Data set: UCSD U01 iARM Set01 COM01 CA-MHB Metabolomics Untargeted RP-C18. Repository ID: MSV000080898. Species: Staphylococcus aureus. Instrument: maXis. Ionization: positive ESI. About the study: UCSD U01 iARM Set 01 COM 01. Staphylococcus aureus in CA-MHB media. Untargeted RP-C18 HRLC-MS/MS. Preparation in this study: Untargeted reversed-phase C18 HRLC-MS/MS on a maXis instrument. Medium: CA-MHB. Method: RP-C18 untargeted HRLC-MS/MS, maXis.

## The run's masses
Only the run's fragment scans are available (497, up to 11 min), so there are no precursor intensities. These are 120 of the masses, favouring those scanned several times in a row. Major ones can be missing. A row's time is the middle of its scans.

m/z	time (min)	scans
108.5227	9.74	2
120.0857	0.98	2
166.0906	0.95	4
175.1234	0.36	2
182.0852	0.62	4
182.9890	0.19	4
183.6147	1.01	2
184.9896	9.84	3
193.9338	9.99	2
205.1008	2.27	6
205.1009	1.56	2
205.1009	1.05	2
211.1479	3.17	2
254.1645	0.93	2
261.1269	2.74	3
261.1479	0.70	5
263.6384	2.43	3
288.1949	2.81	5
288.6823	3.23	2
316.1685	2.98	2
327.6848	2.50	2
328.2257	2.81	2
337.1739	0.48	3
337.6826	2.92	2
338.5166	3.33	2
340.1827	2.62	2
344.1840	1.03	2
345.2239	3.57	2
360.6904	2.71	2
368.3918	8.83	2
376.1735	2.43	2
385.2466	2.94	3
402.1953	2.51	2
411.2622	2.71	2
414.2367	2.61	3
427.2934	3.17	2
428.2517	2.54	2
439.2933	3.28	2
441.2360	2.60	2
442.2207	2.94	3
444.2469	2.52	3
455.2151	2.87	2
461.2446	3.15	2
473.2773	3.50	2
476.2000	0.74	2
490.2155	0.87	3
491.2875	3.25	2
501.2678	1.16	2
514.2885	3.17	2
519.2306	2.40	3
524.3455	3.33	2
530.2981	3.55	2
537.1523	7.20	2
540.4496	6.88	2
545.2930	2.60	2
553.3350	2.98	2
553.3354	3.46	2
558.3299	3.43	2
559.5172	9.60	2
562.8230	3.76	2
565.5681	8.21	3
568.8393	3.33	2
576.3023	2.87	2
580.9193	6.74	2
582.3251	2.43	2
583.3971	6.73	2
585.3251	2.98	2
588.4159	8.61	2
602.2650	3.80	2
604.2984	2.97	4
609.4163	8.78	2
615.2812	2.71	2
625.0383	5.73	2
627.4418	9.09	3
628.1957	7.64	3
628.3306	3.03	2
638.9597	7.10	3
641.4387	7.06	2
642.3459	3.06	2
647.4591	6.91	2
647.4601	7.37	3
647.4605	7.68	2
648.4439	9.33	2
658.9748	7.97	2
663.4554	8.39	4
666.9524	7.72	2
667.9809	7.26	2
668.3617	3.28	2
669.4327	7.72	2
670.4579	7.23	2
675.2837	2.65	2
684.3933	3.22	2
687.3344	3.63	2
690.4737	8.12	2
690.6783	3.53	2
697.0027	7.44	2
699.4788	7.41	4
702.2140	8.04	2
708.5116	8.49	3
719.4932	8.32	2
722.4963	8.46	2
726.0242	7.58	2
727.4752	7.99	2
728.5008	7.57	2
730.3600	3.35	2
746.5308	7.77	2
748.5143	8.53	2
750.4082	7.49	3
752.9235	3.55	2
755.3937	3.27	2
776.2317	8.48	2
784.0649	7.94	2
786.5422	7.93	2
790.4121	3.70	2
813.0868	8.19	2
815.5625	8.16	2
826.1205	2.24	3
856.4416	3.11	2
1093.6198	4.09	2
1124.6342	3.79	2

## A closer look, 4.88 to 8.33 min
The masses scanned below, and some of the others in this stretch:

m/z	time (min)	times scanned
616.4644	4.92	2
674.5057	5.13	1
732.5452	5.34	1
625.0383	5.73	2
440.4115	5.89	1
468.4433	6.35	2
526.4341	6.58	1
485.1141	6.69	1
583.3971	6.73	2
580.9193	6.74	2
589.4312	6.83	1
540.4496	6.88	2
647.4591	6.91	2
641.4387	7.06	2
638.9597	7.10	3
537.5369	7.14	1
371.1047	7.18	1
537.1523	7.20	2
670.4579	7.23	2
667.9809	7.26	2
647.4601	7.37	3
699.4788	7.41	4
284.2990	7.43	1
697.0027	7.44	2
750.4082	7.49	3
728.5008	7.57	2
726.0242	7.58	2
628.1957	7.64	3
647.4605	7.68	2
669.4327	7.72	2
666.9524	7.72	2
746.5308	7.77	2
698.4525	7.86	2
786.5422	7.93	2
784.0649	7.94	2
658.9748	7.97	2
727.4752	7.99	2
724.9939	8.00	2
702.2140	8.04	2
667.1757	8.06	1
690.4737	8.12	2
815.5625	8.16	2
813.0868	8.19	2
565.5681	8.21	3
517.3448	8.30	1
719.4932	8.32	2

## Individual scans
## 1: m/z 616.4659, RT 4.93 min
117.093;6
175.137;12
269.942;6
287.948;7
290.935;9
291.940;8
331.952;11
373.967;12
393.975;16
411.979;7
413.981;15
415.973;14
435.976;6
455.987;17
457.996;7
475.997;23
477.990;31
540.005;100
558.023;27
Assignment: Composition C30H66NO11+; not identified further. A better scan would help confirm this. Much of the strong signal is not assigned to this ion.

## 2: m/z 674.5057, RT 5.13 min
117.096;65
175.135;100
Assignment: Composition C33H72NO12+; not identified further. A better scan would help confirm this.

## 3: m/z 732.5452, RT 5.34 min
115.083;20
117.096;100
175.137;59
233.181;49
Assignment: Composition C36H78NO13+; not identified further. A better scan would help confirm this. Much of the strong signal is not assigned to this ion.

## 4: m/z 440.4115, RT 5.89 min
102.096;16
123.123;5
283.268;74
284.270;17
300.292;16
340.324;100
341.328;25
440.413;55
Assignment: Composition C27H54NO3+; not identified further. A better scan would help confirm this. Much of the strong signal is not assigned to this ion.

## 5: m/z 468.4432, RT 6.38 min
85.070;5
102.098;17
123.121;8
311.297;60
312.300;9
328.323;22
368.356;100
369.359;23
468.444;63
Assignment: Composition C29H58NO3+; not identified further. A better scan would help confirm this.

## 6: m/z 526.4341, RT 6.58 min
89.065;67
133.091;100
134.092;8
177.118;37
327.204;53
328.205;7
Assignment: Best ion formula, uncertain: C27H60NO8+. The call may need more than this one scan. Much of the strong signal is not assigned to this ion.

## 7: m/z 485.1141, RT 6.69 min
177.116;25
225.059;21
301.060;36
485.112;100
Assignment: Best ion formula, uncertain: C23H21F3N2NaO3S+. Another ion of the same compound would help confirm this.
Peak assignments: 485.112 precursor; 225.059 C11H13O3S+

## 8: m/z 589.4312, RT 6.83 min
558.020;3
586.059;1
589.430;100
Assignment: Best ion formula, uncertain: C30H62NaO9+. Another ion of the same compound would help confirm this.

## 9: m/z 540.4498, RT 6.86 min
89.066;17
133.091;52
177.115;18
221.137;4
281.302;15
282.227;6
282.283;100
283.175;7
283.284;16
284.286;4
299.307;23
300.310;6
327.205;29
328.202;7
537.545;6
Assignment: Best ion formula, uncertain: C28H62NO8+. Much of the strong signal is not assigned to this ion.

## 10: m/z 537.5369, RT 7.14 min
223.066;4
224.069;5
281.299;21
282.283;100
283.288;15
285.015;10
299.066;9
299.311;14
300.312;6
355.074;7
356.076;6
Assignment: Composition C34H69N2O2+; not identified further. A better scan would help confirm this. Much of the strong signal is not assigned to this ion.

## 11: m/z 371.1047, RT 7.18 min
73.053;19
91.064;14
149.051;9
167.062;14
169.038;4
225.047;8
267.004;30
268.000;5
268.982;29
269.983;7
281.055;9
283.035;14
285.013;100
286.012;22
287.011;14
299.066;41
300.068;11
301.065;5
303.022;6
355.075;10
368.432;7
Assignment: Likely siloxane background ion.

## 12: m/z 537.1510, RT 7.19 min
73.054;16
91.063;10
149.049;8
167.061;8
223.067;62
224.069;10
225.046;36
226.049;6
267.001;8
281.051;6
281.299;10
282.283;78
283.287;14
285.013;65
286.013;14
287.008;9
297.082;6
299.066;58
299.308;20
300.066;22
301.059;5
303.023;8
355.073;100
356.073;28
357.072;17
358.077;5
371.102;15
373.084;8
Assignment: Likely siloxane background ion. A better scan would help confirm this.

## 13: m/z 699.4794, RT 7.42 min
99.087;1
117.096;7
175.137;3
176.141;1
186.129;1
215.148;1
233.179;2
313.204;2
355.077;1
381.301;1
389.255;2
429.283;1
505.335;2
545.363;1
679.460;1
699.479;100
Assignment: Likely siloxane background ion. A better scan would help confirm this.

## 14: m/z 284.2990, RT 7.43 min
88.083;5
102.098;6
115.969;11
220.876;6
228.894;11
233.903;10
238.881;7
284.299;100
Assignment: Likely inorganic or metal-containing ion. A better scan would help confirm this.

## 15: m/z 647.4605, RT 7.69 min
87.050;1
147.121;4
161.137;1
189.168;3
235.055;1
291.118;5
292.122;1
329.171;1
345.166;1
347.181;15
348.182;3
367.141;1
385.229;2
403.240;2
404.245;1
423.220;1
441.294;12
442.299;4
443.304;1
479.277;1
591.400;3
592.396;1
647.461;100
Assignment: Tentatively Irgafos 168, CC(C)(C)c1ccc(OP(Oc2ccc(C(C)(C)C)cc2C(C)(C)C)Oc2ccc(C(C)(C)C)cc2C(C)(C)C)c(C(C)(C)C)c1 (C42H63O3P, [M+H]+).
Structure candidates for C42H63O3P [M+H]+, most likely first: 59% Irgafos 168, CC(C)(C)c1ccc(OP(Oc2ccc(C(C)(C)C)cc2C(C)(C)C)Oc2ccc(C(C)(C)C)cc2C(C)(C)C)c(C(C)(C)C)c1; 4% tris(3,5-ditert-butylphenyl) phosphite, CC(C)(C)c1cc(OP(Oc2cc(C(C)(C)C)cc(C(C)(C)C)c2)Oc2cc(C(C)(C)C)cc(C(C)(C)C)c2)cc(C(C)(C)C)c1; 37% none of these
Peak assignments: 647.461 precursor; 591.400 C38H56O3P+ (loss of C4H8); 403.240 C24H36O3P+; 347.181 C27H23+; 291.118 C23H15+

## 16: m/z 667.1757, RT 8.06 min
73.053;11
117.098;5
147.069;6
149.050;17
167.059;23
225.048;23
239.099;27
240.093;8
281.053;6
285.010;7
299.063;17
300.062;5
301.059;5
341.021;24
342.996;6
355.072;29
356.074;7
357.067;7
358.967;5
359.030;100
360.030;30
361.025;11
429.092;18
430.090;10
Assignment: Likely siloxane background ion.

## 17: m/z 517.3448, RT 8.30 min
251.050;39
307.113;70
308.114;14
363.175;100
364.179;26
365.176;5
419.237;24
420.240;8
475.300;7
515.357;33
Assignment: Ion C31H50O4P+, likely [M+H]+ of C31H49O4P; structure open.

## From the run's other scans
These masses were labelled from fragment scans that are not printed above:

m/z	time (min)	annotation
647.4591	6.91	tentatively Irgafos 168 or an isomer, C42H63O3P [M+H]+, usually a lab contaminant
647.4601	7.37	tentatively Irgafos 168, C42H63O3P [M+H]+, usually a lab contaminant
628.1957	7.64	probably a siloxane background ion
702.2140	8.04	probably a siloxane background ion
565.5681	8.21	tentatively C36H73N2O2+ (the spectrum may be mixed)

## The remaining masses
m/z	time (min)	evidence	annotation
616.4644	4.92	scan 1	probably C30H66NO11+ (the spectrum may be mixed)
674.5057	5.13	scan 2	probably C33H72NO12+
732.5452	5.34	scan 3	probably C36H78NO13+ (the spectrum may be mixed)
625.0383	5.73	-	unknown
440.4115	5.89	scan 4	probably C27H54NO3+ (the spectrum may be mixed)
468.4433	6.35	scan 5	probably C29H58NO3+
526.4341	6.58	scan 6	tentatively C27H60NO8+ (the spectrum may be mixed)
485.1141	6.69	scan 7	tentatively C23H21F3N2NaO3S+
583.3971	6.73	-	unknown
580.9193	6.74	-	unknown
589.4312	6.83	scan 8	tentatively C30H62NaO9+
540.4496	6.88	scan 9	tentatively C28H62NO8+ (the spectrum may be mixed)
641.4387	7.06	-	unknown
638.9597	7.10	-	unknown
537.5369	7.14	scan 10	probably C34H69N2O2+ (the spectrum may be mixed)
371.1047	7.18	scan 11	probably a siloxane background ion
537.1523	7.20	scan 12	probably a siloxane background ion
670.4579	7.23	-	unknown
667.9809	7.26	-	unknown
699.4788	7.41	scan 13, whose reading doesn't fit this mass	unknown
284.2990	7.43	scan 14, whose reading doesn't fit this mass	unknown
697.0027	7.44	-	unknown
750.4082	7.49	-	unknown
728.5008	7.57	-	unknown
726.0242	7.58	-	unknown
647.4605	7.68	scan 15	tentatively Irgafos 168, C42H63O3P [M+H]+, usually a lab contaminant
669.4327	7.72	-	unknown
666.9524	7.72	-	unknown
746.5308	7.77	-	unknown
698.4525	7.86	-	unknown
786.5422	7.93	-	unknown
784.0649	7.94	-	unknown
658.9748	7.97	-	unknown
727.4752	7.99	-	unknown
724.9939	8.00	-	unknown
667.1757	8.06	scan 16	probably a siloxane background ion
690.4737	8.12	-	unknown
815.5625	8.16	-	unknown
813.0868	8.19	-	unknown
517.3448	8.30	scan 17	probably C31H49O4P [M+H]+
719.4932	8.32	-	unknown